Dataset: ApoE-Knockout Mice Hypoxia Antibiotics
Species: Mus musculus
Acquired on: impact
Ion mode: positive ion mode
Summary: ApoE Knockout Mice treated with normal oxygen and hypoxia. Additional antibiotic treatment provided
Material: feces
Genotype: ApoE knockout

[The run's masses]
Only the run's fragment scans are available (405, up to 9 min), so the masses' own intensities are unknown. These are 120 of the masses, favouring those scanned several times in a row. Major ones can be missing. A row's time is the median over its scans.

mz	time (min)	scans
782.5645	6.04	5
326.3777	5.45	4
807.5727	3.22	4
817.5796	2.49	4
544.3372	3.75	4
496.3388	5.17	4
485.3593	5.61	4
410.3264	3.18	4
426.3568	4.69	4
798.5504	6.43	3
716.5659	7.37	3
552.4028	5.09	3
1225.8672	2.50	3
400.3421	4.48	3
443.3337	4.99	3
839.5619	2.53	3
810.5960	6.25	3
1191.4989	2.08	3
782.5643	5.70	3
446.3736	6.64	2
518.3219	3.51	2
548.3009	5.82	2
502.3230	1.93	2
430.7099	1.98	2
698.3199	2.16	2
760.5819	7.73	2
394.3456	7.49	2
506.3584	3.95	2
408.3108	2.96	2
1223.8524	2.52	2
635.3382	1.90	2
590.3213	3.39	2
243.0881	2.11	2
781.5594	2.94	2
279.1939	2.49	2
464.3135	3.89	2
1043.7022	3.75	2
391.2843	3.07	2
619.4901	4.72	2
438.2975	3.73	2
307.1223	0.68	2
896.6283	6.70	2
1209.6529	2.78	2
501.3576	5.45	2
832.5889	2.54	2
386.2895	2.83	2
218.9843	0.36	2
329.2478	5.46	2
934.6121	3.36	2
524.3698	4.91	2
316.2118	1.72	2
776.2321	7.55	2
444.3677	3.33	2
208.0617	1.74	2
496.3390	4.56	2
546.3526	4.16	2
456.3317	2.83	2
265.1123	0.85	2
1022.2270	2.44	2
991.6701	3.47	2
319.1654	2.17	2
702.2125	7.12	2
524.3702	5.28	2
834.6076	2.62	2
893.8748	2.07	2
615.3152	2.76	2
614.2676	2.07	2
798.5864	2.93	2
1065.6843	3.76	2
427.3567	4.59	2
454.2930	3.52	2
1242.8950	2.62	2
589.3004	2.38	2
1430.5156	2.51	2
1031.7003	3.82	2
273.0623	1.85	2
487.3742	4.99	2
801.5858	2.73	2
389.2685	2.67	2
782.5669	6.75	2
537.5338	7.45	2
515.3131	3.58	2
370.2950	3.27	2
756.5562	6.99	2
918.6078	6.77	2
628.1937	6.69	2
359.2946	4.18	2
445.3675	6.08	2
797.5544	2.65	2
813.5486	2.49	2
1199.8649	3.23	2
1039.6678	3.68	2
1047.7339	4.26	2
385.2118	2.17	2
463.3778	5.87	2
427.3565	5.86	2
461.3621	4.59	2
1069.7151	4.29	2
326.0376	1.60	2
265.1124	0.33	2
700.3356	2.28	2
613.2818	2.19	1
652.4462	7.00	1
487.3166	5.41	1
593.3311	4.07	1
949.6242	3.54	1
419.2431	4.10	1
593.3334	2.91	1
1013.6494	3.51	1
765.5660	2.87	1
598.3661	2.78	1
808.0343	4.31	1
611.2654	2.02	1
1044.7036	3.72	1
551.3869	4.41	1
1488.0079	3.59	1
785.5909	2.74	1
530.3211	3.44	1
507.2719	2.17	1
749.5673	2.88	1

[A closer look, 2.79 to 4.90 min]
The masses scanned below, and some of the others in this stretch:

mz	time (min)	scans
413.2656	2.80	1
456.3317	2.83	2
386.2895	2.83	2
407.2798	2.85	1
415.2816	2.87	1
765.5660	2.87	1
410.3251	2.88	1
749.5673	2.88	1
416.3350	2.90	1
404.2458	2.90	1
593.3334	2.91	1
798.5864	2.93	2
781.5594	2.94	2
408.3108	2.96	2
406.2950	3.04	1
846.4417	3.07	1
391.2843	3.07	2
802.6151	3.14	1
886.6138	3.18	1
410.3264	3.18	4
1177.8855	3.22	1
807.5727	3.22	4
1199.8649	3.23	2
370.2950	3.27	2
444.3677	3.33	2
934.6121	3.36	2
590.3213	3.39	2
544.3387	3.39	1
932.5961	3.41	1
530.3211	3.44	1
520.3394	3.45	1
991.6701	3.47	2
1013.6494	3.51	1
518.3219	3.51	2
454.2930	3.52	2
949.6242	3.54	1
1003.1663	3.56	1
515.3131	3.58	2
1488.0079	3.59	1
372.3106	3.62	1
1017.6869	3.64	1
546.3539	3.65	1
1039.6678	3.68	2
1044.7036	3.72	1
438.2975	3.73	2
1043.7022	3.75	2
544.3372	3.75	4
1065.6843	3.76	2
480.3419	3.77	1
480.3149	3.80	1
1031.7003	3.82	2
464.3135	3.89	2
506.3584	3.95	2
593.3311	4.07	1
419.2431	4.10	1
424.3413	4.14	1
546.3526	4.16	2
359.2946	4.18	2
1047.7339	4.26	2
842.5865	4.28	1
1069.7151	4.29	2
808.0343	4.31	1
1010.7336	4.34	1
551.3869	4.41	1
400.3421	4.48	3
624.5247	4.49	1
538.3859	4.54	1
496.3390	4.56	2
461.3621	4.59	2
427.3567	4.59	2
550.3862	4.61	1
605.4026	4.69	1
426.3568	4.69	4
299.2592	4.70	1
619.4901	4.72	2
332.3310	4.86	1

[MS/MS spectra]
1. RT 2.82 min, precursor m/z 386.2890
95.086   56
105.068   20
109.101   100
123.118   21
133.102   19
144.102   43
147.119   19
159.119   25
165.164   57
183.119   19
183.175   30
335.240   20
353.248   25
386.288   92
Assigned ions: 165.164 C12H21+, 109.101 C8H13+. Best ion formula, uncertain: C21H40NO5+. Confidence 0.66.

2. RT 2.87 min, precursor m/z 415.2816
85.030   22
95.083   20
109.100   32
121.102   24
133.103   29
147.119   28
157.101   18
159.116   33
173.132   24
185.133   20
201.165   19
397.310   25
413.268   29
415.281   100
C24H40NaO4+; most likely C24H40O4 as [M+Na]+. No structure assigned. Confidence 0.94. Likely class: Steroids and steroid derivatives.
Structure candidates for C24H40O4 [M+Na]+, most likely first: 1beta,3alpha-Dihydroxy-5beta-cholan-24-oic Acid, CC(CCC(=O)O)C1CCC2C3CCC4CC(O)CC(O)C4(C)C3CCC12C (6%); CC(CCC(=O)O)C1CCC2C3CCC4CC(O)CCC4(C)C3C(O)CC12C (5%); Hyodeoxycholic acid, CC(CCC(=O)O)C1CCC2C3CC(O)C4CC(O)CCC4(C)C3CCC12C (4%); CC(CCC=O)C1CCC2C3C(O)C(O)C4CC(O)CCC4(C)C3CCC12C (4%); Deoxycholic acid, CC(CCC(=O)O)C1CCC2C3CCC4CC(O)CCC4(C)C3CC(O)C12C (3%); other (78%)

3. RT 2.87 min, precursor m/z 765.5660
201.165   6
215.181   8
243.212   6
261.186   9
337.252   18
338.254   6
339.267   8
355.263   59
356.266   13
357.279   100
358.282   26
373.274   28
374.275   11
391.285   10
Best ion formula, uncertain: C48H77O7+. Confidence 0.76.

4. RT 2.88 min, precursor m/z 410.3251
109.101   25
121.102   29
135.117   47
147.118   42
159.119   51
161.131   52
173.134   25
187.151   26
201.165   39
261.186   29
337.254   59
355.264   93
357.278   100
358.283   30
Elutes with scan 2, and the two masses fit one molecule, C24H40O4, as [M+Na]+ there and [M+NH4]+ here. Assigned ions: 357.278 C24H37O2+, 201.165 C15H21+, 147.118 C11H15+, 135.117 C10H15+. [M+NH4]+ of C24H40O4; probably Deoxycholic acid, CC(CCC(=O)O)C1CCC2C3CCC4CC(O)CCC4(C)C3CC(O)C12C or a near isomer.

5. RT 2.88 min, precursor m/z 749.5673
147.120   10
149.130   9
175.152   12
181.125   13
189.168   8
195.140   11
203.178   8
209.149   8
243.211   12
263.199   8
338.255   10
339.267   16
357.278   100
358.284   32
Best ion formula, uncertain: C48H77O6+. This scan alone may not settle the call. Confidence 0.78.

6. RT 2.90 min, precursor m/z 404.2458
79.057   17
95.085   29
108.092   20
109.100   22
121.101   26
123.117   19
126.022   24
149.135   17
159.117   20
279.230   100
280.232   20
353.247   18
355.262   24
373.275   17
Fragment formulas: 126.022 C2H8NO3S+, 121.101 C9H13+, 109.100 C8H13+, 95.085 C7H11+. Best ion formula, uncertain: C20H38NO5S+.

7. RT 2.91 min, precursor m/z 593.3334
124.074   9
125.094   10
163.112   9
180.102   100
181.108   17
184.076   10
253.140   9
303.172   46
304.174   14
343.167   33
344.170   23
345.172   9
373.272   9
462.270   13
C33H45N4O6+; most likely C33H44N4O6 as [M+H]+. No structure assigned. Confidence 0.89. Likely class: Tetrapyrroles and derivatives.
Structure candidates for C33H44N4O6 [M+H]+, most likely first: Urobilinogen, CCC1=C(C)C(Cc2[nH]c(Cc3[nH]c(CC4NC(=O)C(C)=C4CC)c(C)c3CCC(=O)O)c(CCC(=O)O)c2C)NC1=O (47%); CCC1=C(C)C(Cc2[nH]c(Cc3[nH]c(CC4NC(=O)C(CC)=C4C)c(C)c3CCC(=O)O)c(CCC(=O)O)c2C)NC1=O (4%); CCC1=C(C)C(Cc2[nH]c(Cc3[nH]c(C=C4NC(=O)C(C)C4CC)c(C)c3CCC(=O)O)c(CCC(=O)O)c2C)NC1=O (3%); other (46%)

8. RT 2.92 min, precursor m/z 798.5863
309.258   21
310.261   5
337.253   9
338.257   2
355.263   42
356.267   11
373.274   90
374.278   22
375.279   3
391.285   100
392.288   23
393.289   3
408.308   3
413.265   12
Best ion formula, uncertain: C48H80NO8+. Another ion of the same compound would help confirm this. Confidence 0.88.

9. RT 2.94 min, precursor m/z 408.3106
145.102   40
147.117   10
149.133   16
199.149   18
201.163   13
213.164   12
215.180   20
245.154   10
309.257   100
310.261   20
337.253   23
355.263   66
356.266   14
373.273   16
[M+NH4]+ of C24H38O4. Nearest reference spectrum 12-Ketolithocholic acid, C1C(O)CCC2(C)C1CCC1C2CC(=O)C2(C)C(C(C)CCC(=O)O)CCC12; the fit is partial, so an isomer is as likely. Belongs to Lipids and lipid-like molecules > Steroids and steroid derivatives.

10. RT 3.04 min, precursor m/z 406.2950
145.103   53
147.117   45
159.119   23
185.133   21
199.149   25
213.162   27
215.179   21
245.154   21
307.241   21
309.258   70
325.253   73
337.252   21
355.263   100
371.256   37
Fragments: 325.253 C23H33O+, 309.258 C23H33+, 145.103 C11H13+. C24H40NO4+; most likely C24H36O4 as [M+NH4]+. No structure assigned. Confidence 0.86. Likely class: Steroids and steroid derivatives.
Structure candidates, most likely first: 3,12-Diketocholanic acid, CC(CCC(=O)O)C1CCC2C3CCC4CC(=O)CCC4(C)C3CC(=O)C12C as [M+NH4]+ (49%); CC(CCC(N)=O)C1CCC2C3C(O)CC4CC(O)CCC4(C)C3CC(=O)C12C as [M+H]+ (4%); 7,12-Dioxo-5beta-cholan-24-oic acid, CC(CCC(=O)O)C1CCC2C3C(=O)CC4CCCCC4(C)C3CC(=O)C12C as [M+NH4]+ (3%); other (44%)

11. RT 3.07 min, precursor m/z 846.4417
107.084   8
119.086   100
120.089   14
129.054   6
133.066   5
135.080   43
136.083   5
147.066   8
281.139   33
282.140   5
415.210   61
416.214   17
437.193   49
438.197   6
Best ion formula, uncertain: C48H64NO12+. Another ion of the same compound would help confirm this. Confidence 0.70.

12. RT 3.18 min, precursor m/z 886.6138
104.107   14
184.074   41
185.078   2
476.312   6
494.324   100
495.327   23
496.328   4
Best ion formula, uncertain: C48H89NO11P+. This scan alone may not settle the call. Confidence 0.64.

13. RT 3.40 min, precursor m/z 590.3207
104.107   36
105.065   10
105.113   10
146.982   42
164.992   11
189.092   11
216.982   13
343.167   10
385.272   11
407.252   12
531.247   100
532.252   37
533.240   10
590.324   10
Probably LPC 22:6, C30H50NO7P, as [M+Na]+. Confidence 0.76.

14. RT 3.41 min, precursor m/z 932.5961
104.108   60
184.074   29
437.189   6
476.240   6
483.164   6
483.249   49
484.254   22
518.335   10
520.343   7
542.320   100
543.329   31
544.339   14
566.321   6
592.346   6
Fragments with one fitting formula: 104.108 C5H14NO+. Possible markers: 104.108 (choline).

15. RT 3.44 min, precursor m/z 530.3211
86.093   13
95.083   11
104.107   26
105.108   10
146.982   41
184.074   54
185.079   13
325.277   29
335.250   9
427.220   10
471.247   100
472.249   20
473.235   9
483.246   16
Probably LPC 17:1, C25H50NO7P, as [M+Na]+. Confidence 0.71.

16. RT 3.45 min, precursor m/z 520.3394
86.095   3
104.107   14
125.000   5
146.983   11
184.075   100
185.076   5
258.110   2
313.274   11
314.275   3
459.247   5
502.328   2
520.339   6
Fragment formulas: 313.274 C19H37O3+, 184.075 C5H15NO4P+, 104.107 C5H14NO+. A weak lead: LPC 18:2, C26H50NO7P, [M+H]+. Confidence 0.54.

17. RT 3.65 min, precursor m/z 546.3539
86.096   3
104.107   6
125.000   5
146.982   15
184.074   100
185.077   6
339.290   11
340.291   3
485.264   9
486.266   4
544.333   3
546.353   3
Probably LPC 20:3, C28H52NO7P, as [M+H]+. Confidence 0.71.

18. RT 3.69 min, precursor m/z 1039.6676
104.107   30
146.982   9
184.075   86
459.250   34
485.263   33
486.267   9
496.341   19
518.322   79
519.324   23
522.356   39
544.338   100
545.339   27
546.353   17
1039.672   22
Best ion formula, uncertain: C52H101N2O14P2+. Another ion of the same compound would help confirm this. Confidence 0.66.

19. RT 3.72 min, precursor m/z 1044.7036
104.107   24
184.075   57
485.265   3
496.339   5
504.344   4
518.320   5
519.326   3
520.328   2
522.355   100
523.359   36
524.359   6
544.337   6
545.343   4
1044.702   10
Best ion formula, uncertain: C52H105N2O14P2+. The selected precursor is its M+1 isotope peak.

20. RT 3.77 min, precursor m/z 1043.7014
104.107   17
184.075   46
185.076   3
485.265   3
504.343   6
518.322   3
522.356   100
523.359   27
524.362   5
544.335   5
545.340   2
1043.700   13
Ion formula C52H105N2O14P2+; adduct and structure open. Much of the strong signal is not assigned to this ion.

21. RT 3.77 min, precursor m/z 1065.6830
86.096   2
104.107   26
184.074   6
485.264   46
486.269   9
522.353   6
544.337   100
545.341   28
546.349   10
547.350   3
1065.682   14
Ion formula C52H104N2NaO14P2+; adduct and structure open. Much of the strong signal is not assigned to this ion.

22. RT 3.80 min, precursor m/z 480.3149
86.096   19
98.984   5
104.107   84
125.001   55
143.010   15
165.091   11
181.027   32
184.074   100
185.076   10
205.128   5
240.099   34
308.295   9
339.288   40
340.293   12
Fragments with one fitting formula: 104.107 C5H14NO+, 86.096 C5H12N+. Possible markers: 104.107 (choline).

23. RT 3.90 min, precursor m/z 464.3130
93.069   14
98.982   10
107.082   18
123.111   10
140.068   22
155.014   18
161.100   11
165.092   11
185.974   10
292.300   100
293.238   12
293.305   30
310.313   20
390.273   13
Assigned ions: 310.313 C20H40NO+, 292.300 C20H38N+, 165.092 C10H13O2+. Best ion formula, uncertain: C23H47NO6P+.

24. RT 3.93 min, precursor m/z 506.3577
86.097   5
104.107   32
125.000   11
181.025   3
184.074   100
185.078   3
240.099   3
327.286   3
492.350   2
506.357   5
Fragments: 184.074 C5H15NO4P+, 125.000 C2H6O4P+, 104.107 C5H14NO+, 86.097 C5H12N+. A weak lead: LPC O-18:2, C26H52NO6P, [M+H]+. Confidence 0.50.

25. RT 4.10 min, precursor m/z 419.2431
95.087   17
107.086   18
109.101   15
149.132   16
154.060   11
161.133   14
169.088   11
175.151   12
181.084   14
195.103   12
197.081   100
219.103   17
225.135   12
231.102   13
Assigned product ions: 219.103 C13H15O3+, 197.081 C10H13O4+, 149.132 C11H17+, 107.086 C8H11+. Best ion formula, uncertain: C24H35O6+. Confidence 0.61.

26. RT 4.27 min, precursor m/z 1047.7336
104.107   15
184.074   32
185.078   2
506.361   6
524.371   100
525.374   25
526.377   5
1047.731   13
Fragment formulas: 184.074 C5H15NO4P+, 104.107 C5H14NO+. Ion formula C52H109N2O14P2+; adduct and structure open. Much of the strong signal is not assigned to this ion.

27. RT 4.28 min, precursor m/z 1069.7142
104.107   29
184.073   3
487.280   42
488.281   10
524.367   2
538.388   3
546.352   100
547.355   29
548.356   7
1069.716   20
Ion formula C52H108N2NaO14P2+; adduct and structure open. Much of the strong signal is not assigned to this ion.

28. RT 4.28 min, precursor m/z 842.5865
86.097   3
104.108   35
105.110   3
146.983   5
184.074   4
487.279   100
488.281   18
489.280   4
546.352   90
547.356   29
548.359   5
Best ion formula, uncertain: C46H85NO10P+. This scan alone may not settle the call.

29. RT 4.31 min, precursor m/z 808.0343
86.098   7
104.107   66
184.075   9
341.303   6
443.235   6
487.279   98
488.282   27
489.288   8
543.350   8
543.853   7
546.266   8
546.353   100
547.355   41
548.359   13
Fragments with one fitting formula: 104.107 C5H14NO+, 86.098 C5H12N+. Possible markers: 104.107 (choline).

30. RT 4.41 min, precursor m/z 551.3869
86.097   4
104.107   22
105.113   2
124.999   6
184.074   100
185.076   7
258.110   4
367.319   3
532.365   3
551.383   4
Best ion formula, uncertain: C28H57NO7P+. The selected precursor is its M+1 isotope peak. Confidence 0.78.

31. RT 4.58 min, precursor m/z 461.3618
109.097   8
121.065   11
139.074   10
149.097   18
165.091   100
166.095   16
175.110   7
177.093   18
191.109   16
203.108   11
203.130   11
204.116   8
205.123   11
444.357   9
C29H49O4+; most likely C29H48O4 as [M+H]+. No structure assigned. Confidence 0.77. Likely class: Prenol lipids.
Structure candidates for C29H48O4 [M+H]+, most likely first: 13'-carboxy-alpha-tocopherol, Cc1c(C)c2c(c(C)c1O)CCC(C)(CCCC(C)CCCC(C)CCCC(C)C(=O)O)O2 (40%); other (60%)

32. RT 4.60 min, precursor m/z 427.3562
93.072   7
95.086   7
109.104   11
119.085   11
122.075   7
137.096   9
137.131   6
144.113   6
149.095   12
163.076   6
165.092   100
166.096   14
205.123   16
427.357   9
Assigned product ions: 205.123 C13H17O2+, 165.092 C10H13O2+, 163.076 C10H11O2+, 137.096 C9H13O+, 119.085 C9H11+, 95.086 C7H11+. C29H47O2+; most likely C29H46O2 as [M+H]+. No structure assigned. Confidence 0.79. Likely class: Prenol lipids.
Structure candidates for C29H46O2 [M+H]+, most likely first: CC(C)=CCCC(C)=CCCC(C)CCCC1(C)CCc2c(C)c(O)c(C)c(C)c2O1 (15%); Cc1c(C)c2c(c(C)c1O)CCC(C)(CCCC(C)CC=CC(C)C=CCC(C)C)O2 (3%); other (82%)

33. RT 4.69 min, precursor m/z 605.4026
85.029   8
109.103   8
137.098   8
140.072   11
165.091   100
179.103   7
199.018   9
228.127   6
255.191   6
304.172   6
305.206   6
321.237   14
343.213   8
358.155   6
Ion formula C35H57O8+; adduct and structure open. This scan alone may not settle the call. Confidence 0.96.

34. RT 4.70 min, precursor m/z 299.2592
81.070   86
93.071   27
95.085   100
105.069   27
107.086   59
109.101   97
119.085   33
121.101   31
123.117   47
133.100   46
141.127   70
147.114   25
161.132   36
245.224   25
Tentatively 10-Oxooctadecanoic acid, CCCCCCCCC(=O)CCCCCCCCC(=O)O (C18H34O3, [M+H]+). Confidence 0.62. Likely class: Fatty Acyls.
Structure candidates for C18H34O3 [M+H]+, most likely first: 10-Oxooctadecanoic acid, CCCCCCCCC(=O)CCCCCCCCC(=O)O (62%); other (38%)

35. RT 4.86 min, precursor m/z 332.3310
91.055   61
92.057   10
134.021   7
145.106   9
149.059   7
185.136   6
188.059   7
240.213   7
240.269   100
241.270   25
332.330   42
[M]+ of C23H42N; probably Benzyl-dimethyl-tetradecylammonium, CCCCCCCCCCCCCC[N+](C)(C)Cc1ccccc1 or a near isomer. This scan alone may not settle the call. Confidence 0.90.

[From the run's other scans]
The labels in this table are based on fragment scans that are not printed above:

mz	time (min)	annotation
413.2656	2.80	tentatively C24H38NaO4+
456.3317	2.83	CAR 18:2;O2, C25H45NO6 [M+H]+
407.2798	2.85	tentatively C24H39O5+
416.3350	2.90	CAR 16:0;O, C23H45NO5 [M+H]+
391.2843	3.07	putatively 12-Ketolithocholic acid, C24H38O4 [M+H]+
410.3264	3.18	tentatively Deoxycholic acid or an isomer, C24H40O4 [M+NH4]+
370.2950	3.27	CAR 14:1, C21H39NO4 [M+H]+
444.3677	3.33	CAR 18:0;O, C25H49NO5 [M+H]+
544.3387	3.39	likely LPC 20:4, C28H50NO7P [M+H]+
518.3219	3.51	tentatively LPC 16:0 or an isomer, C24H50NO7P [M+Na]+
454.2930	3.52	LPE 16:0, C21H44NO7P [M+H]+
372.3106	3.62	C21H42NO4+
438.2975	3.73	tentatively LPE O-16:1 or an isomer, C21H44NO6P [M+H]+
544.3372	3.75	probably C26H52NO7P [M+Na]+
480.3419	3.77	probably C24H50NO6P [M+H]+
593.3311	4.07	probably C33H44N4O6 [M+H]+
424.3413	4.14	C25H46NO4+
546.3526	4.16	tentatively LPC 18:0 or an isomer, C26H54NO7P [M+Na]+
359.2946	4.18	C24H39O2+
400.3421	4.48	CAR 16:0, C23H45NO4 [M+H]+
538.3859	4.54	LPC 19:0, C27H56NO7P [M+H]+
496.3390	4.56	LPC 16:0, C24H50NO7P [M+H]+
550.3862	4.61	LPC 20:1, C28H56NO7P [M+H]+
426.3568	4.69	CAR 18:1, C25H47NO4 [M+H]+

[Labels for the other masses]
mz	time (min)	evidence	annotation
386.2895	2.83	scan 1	tentatively C21H40NO5+
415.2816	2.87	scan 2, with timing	probably [M+Na]+ of the molecule that gives 410.3251 (likely Deoxycholic acid or an isomer)
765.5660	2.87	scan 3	tentatively C48H77O7+
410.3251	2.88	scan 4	likely Deoxycholic acid or an isomer, C24H40O4 [M+NH4]+
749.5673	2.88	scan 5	tentatively C48H77O6+
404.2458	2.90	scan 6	tentatively C20H38NO5S+
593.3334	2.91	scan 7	probably C33H44N4O6 [M+H]+
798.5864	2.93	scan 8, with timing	probably [2M+NH4]+ of the molecule that gives 408.3108 (tentatively 12-Ketolithocholic acid or an isomer)
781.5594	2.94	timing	probably [2M+H]+ of the molecule that gives 408.3108 (tentatively 12-Ketolithocholic acid or an isomer)
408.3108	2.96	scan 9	tentatively 12-Ketolithocholic acid or an isomer, C24H38O4 [M+NH4]+
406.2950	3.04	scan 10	probably C24H36O4 [M+NH4]+
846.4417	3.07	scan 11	tentatively C48H64NO12+
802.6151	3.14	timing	probably [2M+NH4]+ of the molecule that gives 410.3264 (tentatively Deoxycholic acid or an isomer)
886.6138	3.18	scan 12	tentatively C48H89NO11P+
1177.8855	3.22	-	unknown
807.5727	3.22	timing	probably [2M+Na]+ of the molecule that gives 410.3264 (tentatively Deoxycholic acid or an isomer)
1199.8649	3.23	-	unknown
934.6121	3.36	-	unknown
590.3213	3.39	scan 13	likely LPC 22:6, C30H50NO7P [M+Na]+
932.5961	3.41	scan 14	unknown
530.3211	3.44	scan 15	likely LPC 17:1, C25H50NO7P [M+Na]+
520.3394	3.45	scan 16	tentatively LPC 18:2, C26H50NO7P [M+H]+
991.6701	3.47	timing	probably [2M+H]+ of the molecule that gives 518.3219 (tentatively LPC 16:0 or an isomer)
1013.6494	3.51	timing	probably [2M+Na]+ of the molecule that gives 518.3219 (tentatively LPC 16:0 or an isomer)
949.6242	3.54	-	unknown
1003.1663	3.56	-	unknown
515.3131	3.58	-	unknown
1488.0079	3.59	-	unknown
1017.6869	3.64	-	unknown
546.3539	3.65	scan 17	likely LPC 20:3, C28H52NO7P [M+H]+
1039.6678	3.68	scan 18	tentatively C52H101N2O14P2+
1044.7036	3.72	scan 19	perhaps an isotope peak of C52H105N2O14P2+
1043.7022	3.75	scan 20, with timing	probably [2M+H]+ of the molecule that gives 544.3372 (C26H52NO7P)
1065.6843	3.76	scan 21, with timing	probably [2M+Na]+ of the molecule that gives 544.3372 (C26H52NO7P)
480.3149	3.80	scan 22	unknown
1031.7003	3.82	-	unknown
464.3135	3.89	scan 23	tentatively C23H47NO6P+
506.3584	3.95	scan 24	tentatively LPC O-18:2, C26H52NO6P [M+H]+
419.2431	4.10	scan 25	tentatively C24H35O6+
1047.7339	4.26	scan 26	probably C52H109N2O14P2+ (the spectrum may be mixed)
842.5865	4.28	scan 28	tentatively C46H85NO10P+
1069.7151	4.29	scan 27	probably C52H108N2NaO14P2+ (the spectrum may be mixed)
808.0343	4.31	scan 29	unknown
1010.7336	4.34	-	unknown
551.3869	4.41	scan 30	perhaps an isotope peak of C28H57NO7P+
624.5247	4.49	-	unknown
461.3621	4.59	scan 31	probably C29H48O4 [M+H]+
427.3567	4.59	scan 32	probably C29H46O2 [M+H]+
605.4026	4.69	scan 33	probably C35H57O8+
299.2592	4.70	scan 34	tentatively 10-Oxooctadecanoic acid, C18H34O3 [M+H]+
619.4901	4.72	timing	probably [2M+Na]+ of the molecule that gives 299.2592 (tentatively 10-Oxooctadecanoic acid)
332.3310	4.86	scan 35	likely Benzyl-dimethyl-tetradecylammonium or an isomer, C23H42N [M]+, usually a lab contaminant

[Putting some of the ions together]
- At 2.88 min, 2 masses probably come from one molecule, likely Deoxycholic acid or an isomer (C24H40O4): 410.3251 [M+NH4]+ and 415.2816 [M+Na]+.
- At 2.96 min, 3 masses probably come from one molecule, tentatively 12-Ketolithocholic acid or an isomer (C24H38O4): 408.3108 [M+NH4]+, 781.5594 [2M+H]+ and 798.5864 [2M+NH4]+.
- At 3.18 min, 3 masses probably come from one molecule, tentatively Deoxycholic acid or an isomer (C24H40O4): 410.3264 [M+NH4]+, 807.5727 [2M+Na]+ and 802.6151 [2M+NH4]+.
- At 3.51 min, 3 masses probably come from one molecule, tentatively LPC 16:0 or an isomer (C24H50NO7P): 518.3219 [M+Na]+, 991.6701 [2M+H]+ and 1013.6494 [2M+Na]+.
- At 3.75 min, 3 masses probably come from one molecule, C26H52NO7P: 544.3372 [M+Na]+, 1043.7022 [2M+H]+ and 1065.6843 [2M+Na]+.
- At 4.70 min, 2 masses probably come from one molecule, tentatively 10-Oxooctadecanoic acid (C18H34O3): 299.2592 [M+H]+ and 619.4901 [2M+Na]+.